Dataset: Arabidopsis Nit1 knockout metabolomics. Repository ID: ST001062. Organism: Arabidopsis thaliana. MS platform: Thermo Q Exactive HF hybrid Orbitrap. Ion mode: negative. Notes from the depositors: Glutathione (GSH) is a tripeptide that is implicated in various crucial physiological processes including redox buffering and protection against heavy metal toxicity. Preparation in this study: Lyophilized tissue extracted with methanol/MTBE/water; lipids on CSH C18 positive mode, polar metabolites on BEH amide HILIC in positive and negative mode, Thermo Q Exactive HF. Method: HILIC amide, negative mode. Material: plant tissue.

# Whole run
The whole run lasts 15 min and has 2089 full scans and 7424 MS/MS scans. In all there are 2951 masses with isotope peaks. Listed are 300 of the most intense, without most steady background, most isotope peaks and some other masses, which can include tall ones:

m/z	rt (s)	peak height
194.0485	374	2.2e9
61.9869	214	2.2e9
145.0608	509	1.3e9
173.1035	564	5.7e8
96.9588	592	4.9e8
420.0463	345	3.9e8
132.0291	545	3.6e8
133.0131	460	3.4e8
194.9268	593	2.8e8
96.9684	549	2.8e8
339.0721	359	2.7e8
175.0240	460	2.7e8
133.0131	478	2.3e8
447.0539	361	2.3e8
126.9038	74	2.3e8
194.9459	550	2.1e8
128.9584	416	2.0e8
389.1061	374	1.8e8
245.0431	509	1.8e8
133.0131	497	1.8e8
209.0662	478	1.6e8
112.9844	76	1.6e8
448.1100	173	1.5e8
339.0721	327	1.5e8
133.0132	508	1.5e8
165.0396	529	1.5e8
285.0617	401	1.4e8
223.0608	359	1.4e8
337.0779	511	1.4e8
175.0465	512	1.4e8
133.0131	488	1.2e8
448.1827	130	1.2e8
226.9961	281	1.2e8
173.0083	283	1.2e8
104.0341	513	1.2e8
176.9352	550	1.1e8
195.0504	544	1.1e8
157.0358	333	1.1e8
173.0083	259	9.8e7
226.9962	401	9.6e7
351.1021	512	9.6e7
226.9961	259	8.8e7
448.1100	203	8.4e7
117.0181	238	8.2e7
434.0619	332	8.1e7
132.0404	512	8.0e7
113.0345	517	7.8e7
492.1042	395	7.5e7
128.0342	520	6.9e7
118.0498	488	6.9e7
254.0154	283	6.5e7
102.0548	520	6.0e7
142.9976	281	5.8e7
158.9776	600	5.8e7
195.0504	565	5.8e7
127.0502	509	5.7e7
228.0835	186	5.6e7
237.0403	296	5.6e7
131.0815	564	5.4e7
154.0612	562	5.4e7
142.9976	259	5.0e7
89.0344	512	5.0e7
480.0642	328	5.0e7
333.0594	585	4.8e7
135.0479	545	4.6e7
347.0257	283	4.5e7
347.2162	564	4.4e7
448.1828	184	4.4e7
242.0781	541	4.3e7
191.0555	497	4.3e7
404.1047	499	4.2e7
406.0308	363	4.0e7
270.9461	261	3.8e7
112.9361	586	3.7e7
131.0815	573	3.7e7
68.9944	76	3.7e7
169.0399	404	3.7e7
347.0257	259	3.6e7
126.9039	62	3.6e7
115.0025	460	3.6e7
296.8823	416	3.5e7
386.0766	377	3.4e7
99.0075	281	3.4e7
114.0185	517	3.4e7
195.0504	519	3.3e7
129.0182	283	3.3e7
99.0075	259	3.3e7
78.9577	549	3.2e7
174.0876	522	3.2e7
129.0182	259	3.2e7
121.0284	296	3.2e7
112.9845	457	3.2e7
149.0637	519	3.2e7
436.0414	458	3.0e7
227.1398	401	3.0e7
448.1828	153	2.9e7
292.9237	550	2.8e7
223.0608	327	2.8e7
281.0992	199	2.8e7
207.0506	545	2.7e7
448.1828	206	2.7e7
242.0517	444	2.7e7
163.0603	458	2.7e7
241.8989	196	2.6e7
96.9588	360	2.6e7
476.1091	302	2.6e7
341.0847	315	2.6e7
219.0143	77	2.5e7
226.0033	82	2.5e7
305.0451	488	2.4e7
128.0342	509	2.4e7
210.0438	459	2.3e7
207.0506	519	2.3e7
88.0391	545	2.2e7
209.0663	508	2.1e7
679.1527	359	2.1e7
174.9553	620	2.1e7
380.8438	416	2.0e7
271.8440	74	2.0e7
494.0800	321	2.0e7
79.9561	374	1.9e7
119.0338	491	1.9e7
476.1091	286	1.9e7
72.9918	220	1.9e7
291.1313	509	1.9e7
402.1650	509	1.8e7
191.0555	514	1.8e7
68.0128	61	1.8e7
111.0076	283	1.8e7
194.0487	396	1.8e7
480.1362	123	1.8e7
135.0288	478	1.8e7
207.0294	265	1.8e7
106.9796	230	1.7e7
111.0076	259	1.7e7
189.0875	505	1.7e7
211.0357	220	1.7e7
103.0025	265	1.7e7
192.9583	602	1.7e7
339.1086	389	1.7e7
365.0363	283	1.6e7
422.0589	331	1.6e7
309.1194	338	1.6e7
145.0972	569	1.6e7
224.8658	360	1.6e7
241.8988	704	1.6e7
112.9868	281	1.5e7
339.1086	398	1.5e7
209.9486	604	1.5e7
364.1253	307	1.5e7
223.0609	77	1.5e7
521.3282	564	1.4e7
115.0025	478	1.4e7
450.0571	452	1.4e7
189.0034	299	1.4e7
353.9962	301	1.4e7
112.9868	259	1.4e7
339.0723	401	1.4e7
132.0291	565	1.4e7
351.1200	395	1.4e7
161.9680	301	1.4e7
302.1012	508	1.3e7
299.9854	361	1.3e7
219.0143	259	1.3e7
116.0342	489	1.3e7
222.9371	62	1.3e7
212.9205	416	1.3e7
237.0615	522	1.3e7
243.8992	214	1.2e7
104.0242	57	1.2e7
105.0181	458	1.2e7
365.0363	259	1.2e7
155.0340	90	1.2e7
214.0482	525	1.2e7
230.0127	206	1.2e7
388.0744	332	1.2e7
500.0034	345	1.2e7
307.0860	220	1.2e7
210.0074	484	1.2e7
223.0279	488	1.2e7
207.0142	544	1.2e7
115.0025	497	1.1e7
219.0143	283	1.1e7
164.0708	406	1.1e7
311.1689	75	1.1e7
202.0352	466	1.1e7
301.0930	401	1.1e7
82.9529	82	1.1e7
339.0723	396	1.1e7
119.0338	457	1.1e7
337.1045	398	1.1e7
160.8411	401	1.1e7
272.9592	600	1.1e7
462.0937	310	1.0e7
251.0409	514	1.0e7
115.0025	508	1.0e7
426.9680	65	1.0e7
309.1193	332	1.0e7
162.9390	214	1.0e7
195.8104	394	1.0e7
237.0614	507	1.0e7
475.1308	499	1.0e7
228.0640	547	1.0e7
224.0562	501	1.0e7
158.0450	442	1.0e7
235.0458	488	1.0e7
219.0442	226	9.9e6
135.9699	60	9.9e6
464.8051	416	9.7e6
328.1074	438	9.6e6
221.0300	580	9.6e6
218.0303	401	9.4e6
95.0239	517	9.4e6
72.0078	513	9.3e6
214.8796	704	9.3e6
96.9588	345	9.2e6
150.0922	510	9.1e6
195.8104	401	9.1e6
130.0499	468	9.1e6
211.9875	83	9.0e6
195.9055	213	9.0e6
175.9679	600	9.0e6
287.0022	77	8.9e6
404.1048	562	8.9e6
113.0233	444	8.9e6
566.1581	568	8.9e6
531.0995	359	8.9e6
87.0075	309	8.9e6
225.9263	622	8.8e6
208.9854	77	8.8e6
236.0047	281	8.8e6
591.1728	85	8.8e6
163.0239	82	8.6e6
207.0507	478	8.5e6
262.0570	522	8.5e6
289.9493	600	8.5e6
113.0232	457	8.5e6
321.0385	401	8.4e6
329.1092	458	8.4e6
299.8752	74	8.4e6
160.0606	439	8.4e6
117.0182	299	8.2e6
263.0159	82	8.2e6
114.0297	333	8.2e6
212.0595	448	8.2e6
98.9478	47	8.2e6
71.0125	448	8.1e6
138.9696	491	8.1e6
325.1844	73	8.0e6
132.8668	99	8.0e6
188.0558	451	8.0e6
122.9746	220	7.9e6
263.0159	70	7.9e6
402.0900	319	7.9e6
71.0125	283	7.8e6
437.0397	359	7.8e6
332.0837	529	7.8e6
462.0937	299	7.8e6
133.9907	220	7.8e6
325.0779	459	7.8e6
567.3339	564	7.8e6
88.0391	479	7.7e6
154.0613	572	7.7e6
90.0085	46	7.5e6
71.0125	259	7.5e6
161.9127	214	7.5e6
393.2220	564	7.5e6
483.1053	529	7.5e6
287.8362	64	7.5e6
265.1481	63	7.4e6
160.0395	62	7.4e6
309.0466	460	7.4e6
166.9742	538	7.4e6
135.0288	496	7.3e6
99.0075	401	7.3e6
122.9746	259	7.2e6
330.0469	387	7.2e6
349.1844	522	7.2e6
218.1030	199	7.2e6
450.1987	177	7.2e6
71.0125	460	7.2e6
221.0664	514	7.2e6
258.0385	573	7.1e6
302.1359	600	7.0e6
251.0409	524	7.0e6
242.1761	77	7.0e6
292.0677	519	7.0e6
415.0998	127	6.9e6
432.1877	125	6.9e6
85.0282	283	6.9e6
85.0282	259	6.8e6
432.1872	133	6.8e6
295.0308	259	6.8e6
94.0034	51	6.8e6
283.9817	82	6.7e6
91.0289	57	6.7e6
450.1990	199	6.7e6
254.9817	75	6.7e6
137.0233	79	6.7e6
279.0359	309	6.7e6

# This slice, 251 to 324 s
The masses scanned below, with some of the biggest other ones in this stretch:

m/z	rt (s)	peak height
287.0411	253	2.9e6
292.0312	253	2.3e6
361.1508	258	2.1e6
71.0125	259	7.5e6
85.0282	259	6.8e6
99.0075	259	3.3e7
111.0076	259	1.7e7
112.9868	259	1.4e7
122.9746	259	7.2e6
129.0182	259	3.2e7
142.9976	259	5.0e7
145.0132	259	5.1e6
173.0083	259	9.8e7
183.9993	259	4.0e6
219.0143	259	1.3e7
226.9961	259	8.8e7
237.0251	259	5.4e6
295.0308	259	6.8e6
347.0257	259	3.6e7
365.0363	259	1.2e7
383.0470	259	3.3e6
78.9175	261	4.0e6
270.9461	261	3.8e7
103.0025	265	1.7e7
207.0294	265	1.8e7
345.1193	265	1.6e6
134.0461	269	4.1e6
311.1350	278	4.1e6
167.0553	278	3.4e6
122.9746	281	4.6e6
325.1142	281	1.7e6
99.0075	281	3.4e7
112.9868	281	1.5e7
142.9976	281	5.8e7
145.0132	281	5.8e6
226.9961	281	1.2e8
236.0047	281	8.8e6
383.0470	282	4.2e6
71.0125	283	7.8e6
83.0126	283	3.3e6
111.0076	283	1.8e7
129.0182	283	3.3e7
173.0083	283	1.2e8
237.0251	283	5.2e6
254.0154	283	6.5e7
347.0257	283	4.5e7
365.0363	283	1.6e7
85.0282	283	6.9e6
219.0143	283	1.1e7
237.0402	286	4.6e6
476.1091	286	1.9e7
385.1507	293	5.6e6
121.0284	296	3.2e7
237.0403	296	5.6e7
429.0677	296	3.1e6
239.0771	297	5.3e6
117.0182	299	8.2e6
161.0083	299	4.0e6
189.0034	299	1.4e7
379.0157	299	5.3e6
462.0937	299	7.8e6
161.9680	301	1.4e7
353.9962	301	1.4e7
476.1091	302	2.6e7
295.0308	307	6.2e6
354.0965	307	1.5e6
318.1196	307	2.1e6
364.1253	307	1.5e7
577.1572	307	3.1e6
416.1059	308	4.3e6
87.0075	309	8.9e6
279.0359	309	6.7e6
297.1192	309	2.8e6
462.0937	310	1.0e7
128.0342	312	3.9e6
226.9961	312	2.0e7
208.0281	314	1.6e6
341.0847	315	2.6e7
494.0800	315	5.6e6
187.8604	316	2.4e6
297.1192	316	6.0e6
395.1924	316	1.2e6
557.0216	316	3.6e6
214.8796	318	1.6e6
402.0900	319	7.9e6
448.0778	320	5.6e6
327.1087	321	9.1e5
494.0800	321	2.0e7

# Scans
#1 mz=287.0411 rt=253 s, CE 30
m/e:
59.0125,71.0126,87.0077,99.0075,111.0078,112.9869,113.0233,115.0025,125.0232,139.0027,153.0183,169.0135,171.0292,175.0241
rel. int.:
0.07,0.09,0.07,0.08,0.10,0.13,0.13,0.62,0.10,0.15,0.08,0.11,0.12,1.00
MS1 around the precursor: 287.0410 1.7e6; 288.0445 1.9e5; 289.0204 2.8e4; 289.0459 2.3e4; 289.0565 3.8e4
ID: Tentative composition C11H11O9-. (p = 0.76).
Assigned peaks:
- 175.0241 C6H7O6-
- 171.0292 C7H7O5-
- 169.0135 C7H5O5-
- 153.0183 C7H5O4-
- 125.0232 C6H5O3-
- 115.0025 C4H3O4-
- 113.0233 C5H5O3-
- 112.9869 C4HO4-
- 111.0078 C5H3O3-
- 99.0075 C4H3O3-
- 87.0077 C3H3O3-
- 71.0126 C3H3O2-
- 59.0125 C2H3O2-

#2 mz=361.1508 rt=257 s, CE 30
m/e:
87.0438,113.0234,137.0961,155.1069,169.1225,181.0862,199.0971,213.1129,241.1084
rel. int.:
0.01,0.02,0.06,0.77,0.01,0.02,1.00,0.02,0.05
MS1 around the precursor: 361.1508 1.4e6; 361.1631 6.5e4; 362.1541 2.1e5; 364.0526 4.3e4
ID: Likely formula C16H26O9 ([M-H]-, ion C16H25O9-). (p = 0.99).
Chance of each structure for C16H26O9 [M-H]-:
- 7% CC(=CCCC(C)CC(=O)O)C(=O)OC1OC(CO)C(O)C(O)C1O (in silico)
- 3% CC(CC=CCC(C)C(=O)OC1OC(CO)C(O)C(O)C1O)C(=O)O (in silico)
- 90% not listed
Assigned peaks:
- 199.0971 C10H15O4-
- 155.1069 C9H15O2-
- 137.0961 C9H13O-

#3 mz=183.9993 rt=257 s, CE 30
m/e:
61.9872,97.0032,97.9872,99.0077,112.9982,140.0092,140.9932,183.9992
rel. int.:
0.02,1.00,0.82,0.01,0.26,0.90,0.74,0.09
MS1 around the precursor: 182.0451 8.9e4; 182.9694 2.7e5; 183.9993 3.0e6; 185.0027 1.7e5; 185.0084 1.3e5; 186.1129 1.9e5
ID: Likely formula C5H3N3O5 ([M-H]-, ion C5H2N3O5-). (p = 0.98).
Chance of each structure for C5H3N3O5 [M-H]-:
- 7% O=C=NC1(O)C(=O)NC(=O)NC1=O (in silico)
- 3% O=C1NC(=O)C2(N1)OC(=O)NC2=O (in silico)
- 90% not listed
Assigned peaks:
- 183.9992 C5H2N3O5- precursor
- 140.9932 C4HN2O4-
- 140.0092 C4H2N3O3-
- 112.9982 C3HN2O3-
- 97.9872 C3NO3-
- 97.0032 C3HN2O2-

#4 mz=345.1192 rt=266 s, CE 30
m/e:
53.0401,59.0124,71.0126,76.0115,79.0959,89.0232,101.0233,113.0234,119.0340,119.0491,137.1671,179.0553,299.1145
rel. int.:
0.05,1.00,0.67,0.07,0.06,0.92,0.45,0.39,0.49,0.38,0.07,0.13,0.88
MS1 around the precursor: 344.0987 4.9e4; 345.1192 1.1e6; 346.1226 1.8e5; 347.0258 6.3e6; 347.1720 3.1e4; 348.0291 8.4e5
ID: Ion formula C15H21O9-; adduct and structure open. (p = 1.00). Likely class: Organooxygen compounds.
Assigned peaks:
- 179.0553 C6H11O6-
- 119.0491 C8H7O-
- 119.0340 C4H7O4-
- 113.0234 C5H5O3-
- 101.0233 C4H5O3-
- 89.0232 C3H5O3-
- 71.0126 C3H3O2-
- 59.0124 C2H3O2-
- 53.0401 C4H5-

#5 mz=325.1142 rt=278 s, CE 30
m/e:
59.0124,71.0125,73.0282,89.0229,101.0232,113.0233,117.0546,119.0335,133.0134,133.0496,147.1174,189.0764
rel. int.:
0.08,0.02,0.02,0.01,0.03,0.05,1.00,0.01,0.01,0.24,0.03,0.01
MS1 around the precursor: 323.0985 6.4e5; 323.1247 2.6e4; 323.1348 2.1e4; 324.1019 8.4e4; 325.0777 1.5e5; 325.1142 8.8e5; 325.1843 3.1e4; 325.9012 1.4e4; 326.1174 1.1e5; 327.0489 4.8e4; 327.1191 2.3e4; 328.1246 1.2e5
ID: Ion formula C12H21O10-; adduct and structure open. (p = 0.99).
Assigned peaks:
- 133.0496 C5H9O4-
- 117.0546 C5H9O3-
- 113.0233 C5H5O3-
- 59.0124 C2H3O2-

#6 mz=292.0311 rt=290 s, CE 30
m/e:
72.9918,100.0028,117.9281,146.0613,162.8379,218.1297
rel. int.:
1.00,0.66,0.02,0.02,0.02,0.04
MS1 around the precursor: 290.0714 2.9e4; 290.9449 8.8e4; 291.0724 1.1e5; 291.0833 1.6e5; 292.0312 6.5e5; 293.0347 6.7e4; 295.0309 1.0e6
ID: Formula C9H11NO10 ([M-H]-), rings plus double bonds: 5. No structure assigned.
Assigned peaks:
- 100.0028 C3H2NO3-
- 72.9918 C2HO3-

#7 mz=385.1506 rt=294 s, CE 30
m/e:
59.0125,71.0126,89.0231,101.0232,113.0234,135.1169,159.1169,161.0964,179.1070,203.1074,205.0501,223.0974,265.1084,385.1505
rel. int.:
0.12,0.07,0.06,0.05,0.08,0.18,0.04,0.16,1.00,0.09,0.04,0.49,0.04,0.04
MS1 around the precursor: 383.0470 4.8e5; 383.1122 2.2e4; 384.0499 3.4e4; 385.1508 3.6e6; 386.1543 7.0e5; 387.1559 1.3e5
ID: Likely formula C18H26O9 ([M-H]-, ion C18H25O9-). (p = 0.98).
Assigned peaks:
- 385.1505 C18H25O9- precursor
- 205.0501 C11H9O4-
- 179.1070 C11H15O2-
- 161.0964 C11H13O-
- 135.1169 C10H15-
- 113.0234 C5H5O3-
- 101.0232 C4H5O3-
- 89.0231 C3H5O3-
- 71.0126 C3H3O2-
- 59.0125 C2H3O2-

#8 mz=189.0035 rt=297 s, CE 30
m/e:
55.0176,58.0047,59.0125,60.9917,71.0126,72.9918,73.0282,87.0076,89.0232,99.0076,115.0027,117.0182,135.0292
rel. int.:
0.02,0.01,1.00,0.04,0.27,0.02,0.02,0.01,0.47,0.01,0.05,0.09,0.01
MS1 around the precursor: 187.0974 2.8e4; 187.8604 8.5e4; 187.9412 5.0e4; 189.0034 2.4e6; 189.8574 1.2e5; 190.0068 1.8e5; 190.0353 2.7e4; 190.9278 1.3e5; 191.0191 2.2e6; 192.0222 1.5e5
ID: Ion formula C6H5O7-; adduct and structure open. This ion alone may not settle the call. (p = 0.97).
Assigned peaks:
- 117.0182 C4H5O4-
- 115.0027 C4H3O4-
- 89.0232 C3H5O3-
- 71.0126 C3H3O2-
- 60.9917 CHO3-
- 59.0125 C2H3O2-

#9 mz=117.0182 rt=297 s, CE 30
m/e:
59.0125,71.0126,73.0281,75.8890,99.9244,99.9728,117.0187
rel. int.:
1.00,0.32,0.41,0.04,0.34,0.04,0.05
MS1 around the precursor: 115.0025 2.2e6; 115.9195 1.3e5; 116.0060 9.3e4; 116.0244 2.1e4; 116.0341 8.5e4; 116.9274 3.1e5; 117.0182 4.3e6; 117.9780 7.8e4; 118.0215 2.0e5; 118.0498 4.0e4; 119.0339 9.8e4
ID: Ion formula C4H5O4-; adduct and structure open. (p = 0.98).
Assigned peaks:
- 117.0187 C4H5O4- precursor
- 73.0281 C3H5O2-
- 71.0126 C3H3O2-
- 59.0125 C2H3O2-

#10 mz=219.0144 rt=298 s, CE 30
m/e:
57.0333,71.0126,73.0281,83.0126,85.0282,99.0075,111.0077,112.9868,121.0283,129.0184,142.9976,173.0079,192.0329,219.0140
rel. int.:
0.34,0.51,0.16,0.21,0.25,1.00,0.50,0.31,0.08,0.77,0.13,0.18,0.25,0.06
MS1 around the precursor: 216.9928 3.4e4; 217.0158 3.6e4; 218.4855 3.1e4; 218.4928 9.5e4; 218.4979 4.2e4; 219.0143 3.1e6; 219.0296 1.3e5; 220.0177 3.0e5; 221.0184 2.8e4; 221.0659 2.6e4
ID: Ion formula C7H7O8-; adduct and structure open. (p = 0.99).
Assigned peaks:
- 219.0140 C7H7O8- precursor
- 173.0079 C6H5O6-
- 142.9976 C5H3O5-
- 129.0184 C5H5O4-
- 112.9868 C4HO4-
- 111.0077 C5H3O3-
- 99.0075 C4H3O3-
- 85.0282 C4H5O2-
- 83.0126 C4H3O2-
- 73.0281 C3H5O2-
- 71.0126 C3H3O2-
- 57.0333 C3H5O-

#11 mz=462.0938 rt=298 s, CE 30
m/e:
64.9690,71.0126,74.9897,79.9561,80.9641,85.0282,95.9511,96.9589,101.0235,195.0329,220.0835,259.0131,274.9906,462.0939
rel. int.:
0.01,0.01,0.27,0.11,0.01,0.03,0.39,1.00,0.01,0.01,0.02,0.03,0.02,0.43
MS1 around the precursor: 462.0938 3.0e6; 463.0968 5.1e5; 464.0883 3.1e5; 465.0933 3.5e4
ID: 7-methylthioheptyl glucosinolate, C15H29NO9S3, [M-H]-, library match (level 2). SMILES C1(O)C(SC(CCCCCCCSC)=NOS(=O)(=O)O)OC(CO)C(O)C1O.
Assigned peaks:
- 462.0939 C15H28NO9S3- precursor
- 259.0131 C7H15O4S3-
- 101.0235 C4H5O3-
- 96.9589 HO4S- hydrogen sulfate
- 85.0282 C4H5O2-
- 80.9641 HO3S-
- 74.9897 C2H3OS-

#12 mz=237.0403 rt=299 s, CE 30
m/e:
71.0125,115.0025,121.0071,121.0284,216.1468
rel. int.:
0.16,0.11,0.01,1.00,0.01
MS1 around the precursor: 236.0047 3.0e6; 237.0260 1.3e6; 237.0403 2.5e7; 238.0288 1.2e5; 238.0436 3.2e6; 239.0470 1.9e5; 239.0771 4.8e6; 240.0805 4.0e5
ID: Ion formula C11H9O6-; adduct and structure open. (p = 1.00).
Assigned peaks:
- 121.0284 C7H5O2-
- 115.0025 C4H3O4-
- 71.0125 C3H3O2-

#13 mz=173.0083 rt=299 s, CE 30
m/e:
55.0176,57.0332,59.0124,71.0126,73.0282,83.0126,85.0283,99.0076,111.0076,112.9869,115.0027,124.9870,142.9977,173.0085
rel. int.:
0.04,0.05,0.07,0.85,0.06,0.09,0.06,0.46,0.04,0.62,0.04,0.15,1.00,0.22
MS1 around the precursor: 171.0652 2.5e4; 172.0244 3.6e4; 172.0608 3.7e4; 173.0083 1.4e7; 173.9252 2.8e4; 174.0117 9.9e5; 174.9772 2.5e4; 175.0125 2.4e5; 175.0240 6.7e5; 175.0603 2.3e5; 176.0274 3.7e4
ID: Comes out with scan 10, and the two masses fit one molecule, C6H6O6, as [M+HCOO]- there and [M-H]- here. [M-H]- of Dehydroascorbic acid (C6H6O6); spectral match. O=C1OC(C(O)CO)C(=O)C1=O Regioisomers cannot be ruled out by MS2.
Assigned peaks:
- 173.0085 C6H5O6- precursor
- 142.9977 C5H3O5-
- 115.0027 C4H3O4-
- 112.9869 C4HO4- (*C1OC(=O)C(=O)C1=O)
- 111.0076 C5H3O3-
- 99.0076 C4H3O3-
- 85.0283 C4H5O2-
- 83.0126 C4H3O2-
- 73.0282 C3H5O2-
- 71.0126 C3H3O2-
- 59.0124 C2H3O2- acetate or sugar cross-ring ion
- 57.0332 C3H5O-
- 55.0176 C3H3O-

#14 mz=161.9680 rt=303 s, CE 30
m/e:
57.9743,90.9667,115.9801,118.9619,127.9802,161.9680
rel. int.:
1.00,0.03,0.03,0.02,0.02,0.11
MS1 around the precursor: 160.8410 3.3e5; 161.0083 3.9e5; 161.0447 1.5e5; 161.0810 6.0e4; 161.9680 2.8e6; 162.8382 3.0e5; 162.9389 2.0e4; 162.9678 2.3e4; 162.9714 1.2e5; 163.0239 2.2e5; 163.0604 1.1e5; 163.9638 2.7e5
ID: Reads as inorganic or metal-containing ion. (p = 0.80)

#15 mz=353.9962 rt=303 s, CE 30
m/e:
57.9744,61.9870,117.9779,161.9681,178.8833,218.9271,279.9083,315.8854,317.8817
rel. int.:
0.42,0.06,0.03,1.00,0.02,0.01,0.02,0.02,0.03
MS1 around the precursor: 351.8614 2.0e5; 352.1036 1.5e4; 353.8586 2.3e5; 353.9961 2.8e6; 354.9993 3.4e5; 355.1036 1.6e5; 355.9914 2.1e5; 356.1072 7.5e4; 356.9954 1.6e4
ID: Reads as inorganic or metal-containing ion. A better scan would help confirm this. (p = 0.78)

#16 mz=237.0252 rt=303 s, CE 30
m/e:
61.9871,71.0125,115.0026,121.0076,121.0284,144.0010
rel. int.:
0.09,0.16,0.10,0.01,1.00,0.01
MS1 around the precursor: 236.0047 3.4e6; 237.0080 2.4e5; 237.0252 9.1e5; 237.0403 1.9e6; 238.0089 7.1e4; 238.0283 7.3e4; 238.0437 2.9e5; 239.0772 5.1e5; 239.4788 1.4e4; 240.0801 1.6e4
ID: Ion formula C7H9O9-; adduct and structure open. This ion alone may not settle the call. The spectrum may be mixed.

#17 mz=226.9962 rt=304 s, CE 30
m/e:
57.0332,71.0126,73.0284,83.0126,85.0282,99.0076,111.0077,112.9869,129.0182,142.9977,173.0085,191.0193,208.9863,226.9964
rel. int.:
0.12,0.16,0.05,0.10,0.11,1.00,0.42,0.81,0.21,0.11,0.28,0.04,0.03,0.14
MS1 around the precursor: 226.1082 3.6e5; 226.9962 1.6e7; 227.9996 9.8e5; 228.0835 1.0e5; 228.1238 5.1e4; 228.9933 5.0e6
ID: Likely formula C6H9ClO7 ([M-H]-, ion C6H8ClO7-). (p = 0.81).
Chance of each structure:
- 8% O=C1OC(C(O)CO)C2(O)OC12O as [M+Cl]-
- 7% 5-[(1S)-1,2-dihydroxyethyl]-4-hydroperoxyoxolane-2,3-dione, O=C1OC(C(O)CO)C(OO)C1=O as [M+Cl]-
- 6% 5-[(1S)-1,2-dihydroxyethyl]-3,3-dihydroxyoxolane-2,4-dione, O=C1OC(C(O)CO)C(=O)C1(O)O as [M+Cl]-
- 4% O=C(O)C(O)C(O)C(Cl)C(O)C(=O)O as [M-H]- (in silico)
- 75% not listed
Assigned peaks:
- 226.9964 C6H8ClO7- precursor
- 191.0193 C6H7O7-
- 173.0085 C6H5O6-
- 142.9977 C5H3O5-
- 129.0182 C5H5O4-
- 112.9869 C4HO4-
- 111.0077 C5H3O3-
- 99.0076 C4H3O3-
- 85.0282 C4H5O2-
- 83.0126 C4H3O2-
- 73.0284 C3H5O2-
- 71.0126 C3H3O2-
- 57.0332 C3H5O-

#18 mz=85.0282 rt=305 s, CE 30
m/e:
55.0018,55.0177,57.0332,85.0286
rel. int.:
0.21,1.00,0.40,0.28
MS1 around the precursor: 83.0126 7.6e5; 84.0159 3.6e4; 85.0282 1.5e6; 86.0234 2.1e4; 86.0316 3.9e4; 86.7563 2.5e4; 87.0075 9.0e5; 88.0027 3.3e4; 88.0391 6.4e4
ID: Elutes with scan 10, which has this ion among its fragments, so it may be a piece broken off in the ion source. From this scan alone: Likely formula C4H6O2 ([M-H]-, ion C4H5O2-). (p = 0.85).
Chance of each structure for C4H6O2 [M-H]-:
- 7% Cyclopropane carboxylic acid, O=C(O)C1CC1
- 5% 3-methyl-2H-oxet-4-ol, CC1=C(O)OC1
- 88% not listed
Assigned peaks:
- 85.0286 C4H5O2- precursor
- 57.0332 C3H5O-
- 55.0177 C3H3O-

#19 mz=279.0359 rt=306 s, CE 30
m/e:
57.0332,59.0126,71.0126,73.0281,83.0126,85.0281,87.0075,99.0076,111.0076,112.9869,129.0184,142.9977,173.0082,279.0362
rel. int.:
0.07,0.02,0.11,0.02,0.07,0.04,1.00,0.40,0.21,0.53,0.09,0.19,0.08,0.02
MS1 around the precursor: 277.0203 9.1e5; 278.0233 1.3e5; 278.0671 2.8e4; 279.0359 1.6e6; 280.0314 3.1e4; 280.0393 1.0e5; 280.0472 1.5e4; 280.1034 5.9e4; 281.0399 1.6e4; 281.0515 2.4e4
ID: Tentative composition C9H11O10-. This ion alone may not settle the call. (p = 0.88).
Assigned peaks:
- 279.0362 C9H11O10- precursor
- 173.0082 C6H5O6-
- 142.9977 C5H3O5-
- 129.0184 C5H5O4-
- 112.9869 C4HO4-
- 111.0076 C5H3O3-
- 99.0076 C4H3O3-
- 87.0075 C3H3O3-
- 85.0281 C4H5O2-
- 83.0126 C4H3O2-
- 71.0126 C3H3O2-
- 57.0332 C3H5O-

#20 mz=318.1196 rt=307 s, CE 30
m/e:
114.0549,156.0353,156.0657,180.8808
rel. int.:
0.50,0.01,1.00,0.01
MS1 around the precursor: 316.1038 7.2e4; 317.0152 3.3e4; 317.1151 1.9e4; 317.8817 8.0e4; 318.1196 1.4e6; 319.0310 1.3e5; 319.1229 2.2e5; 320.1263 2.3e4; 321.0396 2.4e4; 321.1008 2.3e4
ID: Likely formula C13H21NO8 ([M-H]-, ion C13H20NO8-). (p = 0.96).
Chance of each structure for C13H21NO8 [M-H]-:
- 14% CC(=O)N1CCCC1C(=O)OC1OC(CO)C(O)C(O)C1O (in silico)
- 86% not listed
Assigned peaks:
- 156.0657 C7H10NO3-
- 114.0549 C5H8NO2-

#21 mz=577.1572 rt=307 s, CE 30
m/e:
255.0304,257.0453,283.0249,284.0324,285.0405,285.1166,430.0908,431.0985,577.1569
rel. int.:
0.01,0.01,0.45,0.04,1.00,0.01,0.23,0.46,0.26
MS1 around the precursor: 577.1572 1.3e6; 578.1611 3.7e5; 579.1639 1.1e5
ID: Likely Kaempferitrin, CC1OC(Oc2cc(O)c3c(=O)c(OC4OC(C)C(O)C(O)C4O)c(-c4ccc(O)cc4)oc3c2)C(O)C(O)C1O or a close isomer (C27H30O14, [M-H]-).

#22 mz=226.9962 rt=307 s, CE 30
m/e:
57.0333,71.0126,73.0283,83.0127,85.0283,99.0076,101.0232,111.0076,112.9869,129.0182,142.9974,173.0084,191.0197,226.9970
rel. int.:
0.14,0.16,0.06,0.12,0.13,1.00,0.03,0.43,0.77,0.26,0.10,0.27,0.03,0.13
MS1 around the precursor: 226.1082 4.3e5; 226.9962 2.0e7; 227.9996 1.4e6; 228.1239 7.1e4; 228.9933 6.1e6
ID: Likely formula C6H9ClO7 ([M-H]-, ion C6H8ClO7-). (p = 0.81).
Chance of each structure:
- 8% O=C1OC(C(O)CO)C2(O)OC12O as [M+Cl]-
- 7% 5-[(1S)-1,2-dihydroxyethyl]-4-hydroperoxyoxolane-2,3-dione, O=C1OC(C(O)CO)C(OO)C1=O as [M+Cl]-
- 6% 5-[(1S)-1,2-dihydroxyethyl]-3,3-dihydroxyoxolane-2,4-dione, O=C1OC(C(O)CO)C(=O)C1(O)O as [M+Cl]-
- 4% O=C(O)C(O)C(O)C(Cl)C(O)C(=O)O as [M-H]- (in silico)
- 75% not listed
Assigned peaks:
- 226.9970 C6H8ClO7- precursor
- 173.0084 C6H5O6-
- 142.9974 C5H3O5-
- 129.0182 C5H5O4-
- 112.9869 C4HO4-
- 111.0076 C5H3O3-
- 99.0076 C4H3O3-
- 85.0283 C4H5O2-
- 83.0127 C4H3O2-
- 73.0283 C3H5O2-
- 71.0126 C3H3O2-
- 57.0333 C3H5O-

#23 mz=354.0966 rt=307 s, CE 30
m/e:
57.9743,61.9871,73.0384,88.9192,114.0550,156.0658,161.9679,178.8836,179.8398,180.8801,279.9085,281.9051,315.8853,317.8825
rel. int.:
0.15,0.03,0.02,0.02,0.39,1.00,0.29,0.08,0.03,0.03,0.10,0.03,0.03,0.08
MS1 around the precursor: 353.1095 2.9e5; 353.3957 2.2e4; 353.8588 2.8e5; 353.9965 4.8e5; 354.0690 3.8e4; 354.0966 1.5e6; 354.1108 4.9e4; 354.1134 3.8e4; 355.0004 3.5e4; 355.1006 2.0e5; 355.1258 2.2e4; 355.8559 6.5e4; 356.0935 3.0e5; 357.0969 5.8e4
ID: Appears at about the same time as scan 20, and together they fit one molecule, C13H21NO8, as [M-H]- there and [M+Cl]- here. That would make the ion C13H21ClNO8-.
Assigned peaks:
- 156.0658 C7H10NO3-
- 114.0550 C5H8NO2-

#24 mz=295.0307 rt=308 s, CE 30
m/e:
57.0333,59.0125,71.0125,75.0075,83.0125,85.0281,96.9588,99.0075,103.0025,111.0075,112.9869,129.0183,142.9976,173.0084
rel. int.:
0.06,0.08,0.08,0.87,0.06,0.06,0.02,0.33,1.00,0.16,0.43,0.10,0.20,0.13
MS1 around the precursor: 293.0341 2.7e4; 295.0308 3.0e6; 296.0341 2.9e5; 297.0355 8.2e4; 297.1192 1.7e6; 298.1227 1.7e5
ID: Likely formula C9H12O11 ([M-H]-, ion C9H11O11-). (p = 0.82).
Assigned peaks:
- 173.0084 C6H5O6-
- 142.9976 C5H3O5-
- 129.0183 C5H5O4-
- 112.9869 C4HO4-
- 111.0075 C5H3O3-
- 103.0025 C3H3O4-
- 99.0075 C4H3O3-
- 85.0281 C4H5O2-
- 83.0125 C4H3O2-
- 75.0075 C2H3O3-
- 71.0125 C3H3O2-
- 59.0125 C2H3O2-
- 57.0333 C3H5O-

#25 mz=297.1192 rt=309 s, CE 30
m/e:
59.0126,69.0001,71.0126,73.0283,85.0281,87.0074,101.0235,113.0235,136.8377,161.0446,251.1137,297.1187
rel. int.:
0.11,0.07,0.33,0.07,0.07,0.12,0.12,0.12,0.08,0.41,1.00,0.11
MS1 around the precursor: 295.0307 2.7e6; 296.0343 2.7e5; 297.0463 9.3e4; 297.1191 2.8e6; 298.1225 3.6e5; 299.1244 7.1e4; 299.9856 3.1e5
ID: Ion formula C11H21O9-; adduct and structure open. (p = 1.00).
Assigned peaks:
- 297.1187 C11H21O9- precursor
- 161.0446 C6H9O5-
- 113.0235 C5H5O3-
- 101.0235 C4H5O3-
- 87.0074 C3H3O3-
- 85.0281 C4H5O2-
- 73.0283 C3H5O2-
- 71.0126 C3H3O2-
- 59.0126 C2H3O2-

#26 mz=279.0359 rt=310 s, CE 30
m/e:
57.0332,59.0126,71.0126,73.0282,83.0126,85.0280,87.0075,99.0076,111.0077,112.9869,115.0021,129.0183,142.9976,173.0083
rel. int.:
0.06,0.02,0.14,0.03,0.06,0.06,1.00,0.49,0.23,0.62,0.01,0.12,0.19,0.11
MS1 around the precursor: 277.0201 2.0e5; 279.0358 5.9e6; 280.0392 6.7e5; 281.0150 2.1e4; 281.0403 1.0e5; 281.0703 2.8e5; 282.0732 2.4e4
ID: Ion formula C9H11O10-; adduct and structure open. This ion alone may not settle the call. (p = 0.90).
Assigned peaks:
- 173.0083 C6H5O6-
- 142.9976 C5H3O5-
- 129.0183 C5H5O4-
- 112.9869 C4HO4-
- 111.0077 C5H3O3-
- 99.0076 C4H3O3-
- 87.0075 C3H3O3-
- 85.0280 C4H5O2-
- 83.0126 C4H3O2-
- 71.0126 C3H3O2-
- 57.0332 C3H5O-

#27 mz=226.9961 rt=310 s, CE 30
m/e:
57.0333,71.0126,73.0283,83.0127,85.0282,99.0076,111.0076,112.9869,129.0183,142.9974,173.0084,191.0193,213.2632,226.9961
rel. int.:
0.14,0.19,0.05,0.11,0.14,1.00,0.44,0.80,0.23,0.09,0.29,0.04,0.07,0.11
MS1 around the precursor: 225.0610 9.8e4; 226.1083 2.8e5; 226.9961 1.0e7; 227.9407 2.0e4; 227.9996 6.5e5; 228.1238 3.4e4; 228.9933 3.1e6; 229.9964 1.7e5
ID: Likely formula C6H9ClO7 ([M-H]-, ion C6H8ClO7-). (p = 0.81).
Chance of each structure:
- 8% O=C1OC(C(O)CO)C2(O)OC12O as [M+Cl]-
- 7% 5-[(1S)-1,2-dihydroxyethyl]-4-hydroperoxyoxolane-2,3-dione, O=C1OC(C(O)CO)C(OO)C1=O as [M+Cl]-
- 6% 5-[(1S)-1,2-dihydroxyethyl]-3,3-dihydroxyoxolane-2,4-dione, O=C1OC(C(O)CO)C(=O)C1(O)O as [M+Cl]-
- 4% O=C(O)C(O)C(O)C(Cl)C(O)C(=O)O as [M-H]- (in silico)
- 75% not listed
Assigned peaks:
- 226.9961 C6H8ClO7- precursor
- 173.0084 C6H5O6-
- 142.9974 C5H3O5-
- 129.0183 C5H5O4-
- 112.9869 C4HO4-
- 111.0076 C5H3O3-
- 99.0076 C4H3O3-
- 85.0282 C4H5O2-
- 83.0127 C4H3O2-
- 73.0283 C3H5O2-
- 71.0126 C3H3O2-
- 57.0333 C3H5O-

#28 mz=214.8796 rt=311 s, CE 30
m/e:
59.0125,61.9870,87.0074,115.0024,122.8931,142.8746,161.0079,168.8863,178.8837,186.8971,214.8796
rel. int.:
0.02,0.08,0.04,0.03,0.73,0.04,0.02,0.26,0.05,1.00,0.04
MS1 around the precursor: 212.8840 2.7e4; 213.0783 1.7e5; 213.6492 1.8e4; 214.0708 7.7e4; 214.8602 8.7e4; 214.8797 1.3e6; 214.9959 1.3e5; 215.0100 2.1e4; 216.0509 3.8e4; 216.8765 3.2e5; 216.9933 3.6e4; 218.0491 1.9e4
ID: Reads as inorganic or metal-containing ion. (p = 0.80)

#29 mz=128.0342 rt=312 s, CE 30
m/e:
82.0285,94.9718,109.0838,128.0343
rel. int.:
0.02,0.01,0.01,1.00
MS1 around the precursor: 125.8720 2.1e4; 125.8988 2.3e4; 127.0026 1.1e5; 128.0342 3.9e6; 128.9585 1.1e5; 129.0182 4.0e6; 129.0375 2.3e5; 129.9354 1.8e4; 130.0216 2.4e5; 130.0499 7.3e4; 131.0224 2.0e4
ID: Tentative composition C5H6NO3-. A better scan would help confirm this.

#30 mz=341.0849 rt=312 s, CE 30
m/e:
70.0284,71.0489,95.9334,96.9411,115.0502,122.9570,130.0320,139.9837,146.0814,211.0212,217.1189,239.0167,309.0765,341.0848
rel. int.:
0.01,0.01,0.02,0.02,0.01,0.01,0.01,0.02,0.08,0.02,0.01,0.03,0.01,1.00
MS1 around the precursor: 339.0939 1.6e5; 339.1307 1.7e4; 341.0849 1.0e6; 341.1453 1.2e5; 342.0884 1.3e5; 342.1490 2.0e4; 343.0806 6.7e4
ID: Small ions: 146.0814 C6H12NO3-, 70.0284 C3H4NO-. Candidate ion formulas, none certain: C11H21N2O6S2- 0.36.

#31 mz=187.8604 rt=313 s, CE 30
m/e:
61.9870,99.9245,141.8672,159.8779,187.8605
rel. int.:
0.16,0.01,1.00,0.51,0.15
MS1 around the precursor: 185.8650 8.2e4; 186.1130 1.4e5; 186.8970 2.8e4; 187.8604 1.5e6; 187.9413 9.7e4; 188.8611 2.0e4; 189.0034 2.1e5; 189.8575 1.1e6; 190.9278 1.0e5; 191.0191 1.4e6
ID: Reads as inorganic or metal-containing ion. (p = 0.80)

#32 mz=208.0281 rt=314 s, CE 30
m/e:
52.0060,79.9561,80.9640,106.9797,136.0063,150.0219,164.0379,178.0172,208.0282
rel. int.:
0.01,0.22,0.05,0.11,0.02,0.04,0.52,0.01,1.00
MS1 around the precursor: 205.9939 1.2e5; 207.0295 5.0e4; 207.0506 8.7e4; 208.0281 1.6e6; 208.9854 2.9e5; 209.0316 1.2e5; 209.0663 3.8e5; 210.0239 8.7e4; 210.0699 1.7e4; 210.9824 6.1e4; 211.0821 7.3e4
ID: Tentatively 2-(2-oxomorpholin-4-yl)ethanesulfonic acid, O=C1CN(CCS(=O)(=O)O)CCO1 (C6H11NO5S, [M-H]-). (p = 0.59).
Chance of each structure for C6H11NO5S [M-H]-:
- 59% 2-(2-oxomorpholin-4-yl)ethanesulfonic acid, O=C1CN(CCS(=O)(=O)O)CCO1
- 4% O=C1OCCC1NCCS(=O)(=O)O (in silico)
- 37% not listed
Assigned peaks:
- 208.0282 C6H10NO5S- precursor
- 164.0379 C5H10NO3S-
- 150.0219 C4H8NO3S-
- 106.9797 C2H3O3S-
- 80.9640 HO3S-

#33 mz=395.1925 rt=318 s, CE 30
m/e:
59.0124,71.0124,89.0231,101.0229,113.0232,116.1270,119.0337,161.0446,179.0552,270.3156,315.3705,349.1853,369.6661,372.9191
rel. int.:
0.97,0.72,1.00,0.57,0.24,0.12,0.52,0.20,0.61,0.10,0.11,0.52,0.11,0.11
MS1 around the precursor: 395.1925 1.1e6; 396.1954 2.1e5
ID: Ion formula C17H31O10-; adduct and structure open. (p = 1.00).
Assigned peaks:
- 349.1853 C16H29O8-
- 179.0552 C6H11O6-
- 161.0446 C6H9O5-
- 119.0337 C4H7O4-
- 113.0232 C5H5O3-
- 101.0229 C4H5O3-
- 89.0231 C3H5O3-
- 71.0124 C3H3O2-
- 59.0124 C2H3O2-

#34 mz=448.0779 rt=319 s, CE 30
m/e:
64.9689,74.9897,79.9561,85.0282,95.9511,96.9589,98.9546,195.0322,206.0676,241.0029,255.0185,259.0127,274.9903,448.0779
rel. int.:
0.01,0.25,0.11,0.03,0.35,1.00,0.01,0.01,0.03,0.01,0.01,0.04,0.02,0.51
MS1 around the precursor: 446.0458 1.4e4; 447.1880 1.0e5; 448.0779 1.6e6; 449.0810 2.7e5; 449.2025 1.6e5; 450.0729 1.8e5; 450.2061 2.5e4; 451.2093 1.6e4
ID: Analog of 3-Methylthio-n-propyl glucosinolate (CSCCCC(=NOS(=O)(=O)O)SC1OC(CO)C(O)C(O)C1O); mass difference +42.0470, +C3H6. Formula C14H27NO9S3, [M-H]-.
Assigned peaks:
- 448.0779 C14H26NO9S3- precursor
- 259.0127 C7H15O4S3-
- 195.0322 C6H11O5S-
- 96.9589 HO4S-
- 85.0282 C4H5O2-
- 74.9897 C2H3OS-

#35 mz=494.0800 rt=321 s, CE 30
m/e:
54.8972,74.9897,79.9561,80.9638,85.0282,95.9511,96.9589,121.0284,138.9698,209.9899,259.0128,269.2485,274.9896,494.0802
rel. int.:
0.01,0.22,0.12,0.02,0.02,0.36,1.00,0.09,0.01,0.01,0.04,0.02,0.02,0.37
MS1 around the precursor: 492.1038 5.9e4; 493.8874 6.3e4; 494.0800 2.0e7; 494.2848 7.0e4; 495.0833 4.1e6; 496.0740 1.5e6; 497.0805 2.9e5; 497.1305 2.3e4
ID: Ion formula C18H24NO11S2-; adduct and structure open. (p = 0.98).
Assigned peaks:
- 494.0802 C18H24NO11S2- precursor
- 121.0284 C7H5O2-
- 96.9589 HO4S-
- 74.9897 C2H3OS-

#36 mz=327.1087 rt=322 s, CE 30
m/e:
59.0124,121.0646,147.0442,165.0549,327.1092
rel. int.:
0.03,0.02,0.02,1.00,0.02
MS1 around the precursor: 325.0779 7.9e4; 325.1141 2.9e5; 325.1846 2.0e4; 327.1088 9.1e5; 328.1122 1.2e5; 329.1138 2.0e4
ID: Likely formula C15H20O8 ([M-H]-, ion C15H19O8-). (p = 1.00).
Assigned peaks:
- 327.1092 C15H19O8- precursor
- 165.0549 C9H9O3-

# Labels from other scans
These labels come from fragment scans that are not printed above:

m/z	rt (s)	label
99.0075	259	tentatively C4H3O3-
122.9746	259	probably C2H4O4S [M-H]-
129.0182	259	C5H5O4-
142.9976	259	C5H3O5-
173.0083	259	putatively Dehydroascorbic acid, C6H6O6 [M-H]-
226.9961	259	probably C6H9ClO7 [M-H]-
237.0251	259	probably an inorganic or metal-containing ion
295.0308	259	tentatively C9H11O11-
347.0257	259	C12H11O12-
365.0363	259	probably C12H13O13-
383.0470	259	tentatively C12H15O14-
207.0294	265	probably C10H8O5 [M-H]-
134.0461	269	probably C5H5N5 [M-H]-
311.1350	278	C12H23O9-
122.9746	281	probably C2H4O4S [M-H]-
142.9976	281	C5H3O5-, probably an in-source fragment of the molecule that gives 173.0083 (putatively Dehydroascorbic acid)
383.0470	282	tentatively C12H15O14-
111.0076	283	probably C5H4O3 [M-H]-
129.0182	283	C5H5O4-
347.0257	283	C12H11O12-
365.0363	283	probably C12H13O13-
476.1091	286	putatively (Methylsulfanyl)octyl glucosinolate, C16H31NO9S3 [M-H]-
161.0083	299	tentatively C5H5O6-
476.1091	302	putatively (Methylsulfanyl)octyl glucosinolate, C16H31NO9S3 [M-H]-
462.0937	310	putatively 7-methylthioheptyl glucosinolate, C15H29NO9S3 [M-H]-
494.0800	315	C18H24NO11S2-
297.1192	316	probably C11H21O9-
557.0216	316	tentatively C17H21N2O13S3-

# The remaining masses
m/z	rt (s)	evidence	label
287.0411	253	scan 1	tentatively C11H11O9-
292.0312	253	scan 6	probably C9H11NO10 [M-H]-
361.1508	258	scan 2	probably C16H26O9 [M-H]-
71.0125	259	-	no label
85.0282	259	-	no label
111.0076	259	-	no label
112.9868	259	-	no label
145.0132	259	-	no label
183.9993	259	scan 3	probably C5H3N3O5 [M-H]-
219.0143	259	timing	probably [M+HCOO]- of the molecule that gives 173.0083 (putatively Dehydroascorbic acid)
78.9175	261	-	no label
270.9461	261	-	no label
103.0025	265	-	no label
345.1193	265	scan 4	C15H21O9-
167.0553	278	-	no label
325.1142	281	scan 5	C12H21O10-
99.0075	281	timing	probably an in-source fragment of the molecule that gives 173.0083 (putatively Dehydroascorbic acid)
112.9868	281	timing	probably an in-source fragment of the molecule that gives 173.0083 (putatively Dehydroascorbic acid)
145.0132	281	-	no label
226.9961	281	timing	probably [M+Cl]- of the molecule that gives 237.0251 (C6H8O7)
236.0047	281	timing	probably [M+NO3]- of the molecule that gives 173.0083 (putatively Dehydroascorbic acid)
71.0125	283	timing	probably an in-source fragment of the molecule that gives 173.0083 (putatively Dehydroascorbic acid)
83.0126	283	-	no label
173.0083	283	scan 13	putatively Dehydroascorbic acid, C6H6O6 [M-H]-
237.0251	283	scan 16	probably C7H9O9- (the spectrum may be mixed), which with 226.9961 and 254.0154 fits [M+HCOO]- of C6H8O7
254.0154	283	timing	probably [M+NO3]- of the molecule that gives 237.0251 (C6H8O7)
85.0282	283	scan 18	probably C4H6O2 [M-H]-
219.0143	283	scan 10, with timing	probably [M+HCOO]- of the molecule that gives 173.0083 (putatively Dehydroascorbic acid)
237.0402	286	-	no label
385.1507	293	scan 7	probably C18H26O9 [M-H]-
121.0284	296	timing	probably an in-source fragment of the molecule that gives 237.0403 (C11H9O6-)
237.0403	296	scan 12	C11H9O6-
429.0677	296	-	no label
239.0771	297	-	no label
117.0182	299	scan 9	C4H5O4-
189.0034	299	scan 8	probably C6H5O7-
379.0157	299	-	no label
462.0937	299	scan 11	putatively 7-methylthioheptyl glucosinolate, C15H29NO9S3 [M-H]-
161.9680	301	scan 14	probably an inorganic or metal-containing ion
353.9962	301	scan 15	probably an inorganic or metal-containing ion
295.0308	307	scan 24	probably C9H12O11 [M-H]-
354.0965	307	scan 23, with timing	probably [M+Cl]- of the molecule that gives 318.1196 (C13H21NO8)
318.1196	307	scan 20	probably C13H21NO8 [M-H]-
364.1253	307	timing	probably [M+HCOO]- of the molecule that gives 318.1196 (C13H21NO8)
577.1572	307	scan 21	likely Kaempferitrin or an isomer, C27H30O14 [M-H]-
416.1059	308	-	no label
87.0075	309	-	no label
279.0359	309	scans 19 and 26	tentatively C9H11O10-
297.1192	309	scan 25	C11H21O9-
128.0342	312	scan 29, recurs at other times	tentatively C5H6NO3- (perhaps background, or a peak's tail)
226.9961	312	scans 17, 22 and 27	probably C6H9ClO7 [M-H]-
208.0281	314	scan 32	tentatively 2-(2-oxomorpholin-4-yl)ethanesulfonic acid, C6H11NO5S [M-H]-
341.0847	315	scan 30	no label
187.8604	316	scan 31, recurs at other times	probably an inorganic or metal-containing ion (perhaps background, or a peak's tail)
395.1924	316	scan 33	C17H31O10-
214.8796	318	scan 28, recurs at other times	probably an inorganic or metal-containing ion (perhaps background, or a peak's tail)
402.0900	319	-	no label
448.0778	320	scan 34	probably C14H27NO9S3 [M-H]-
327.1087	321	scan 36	probably C15H20O8 [M-H]-
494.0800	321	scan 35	C18H24NO11S2-

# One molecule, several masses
- At 259 s, 2 masses probably come from one molecule, putatively Dehydroascorbic acid (C6H6O6): 173.0083 [M-H]- and 219.0143 [M+HCOO]-.
- At 283 s, 7 masses probably come from one molecule, putatively Dehydroascorbic acid (C6H6O6): 173.0083 [M-H]-, 219.0143 [M+HCOO]-, 236.0047 [M+NO3]-, 71.0125 fragment, 99.0075 fragment, 112.9868 fragment and 142.9976 fragment.
- At 283 s, 3 masses probably come from one molecule, C6H8O7: 237.0251 [M+HCOO]-, 226.9961 [M+Cl]- and 254.0154 [M+NO3]-.
- At 307 s, 3 masses probably come from one molecule, C13H21NO8: 318.1196 [M-H]-, 364.1253 [M+HCOO]- and 354.0965 [M+Cl]-.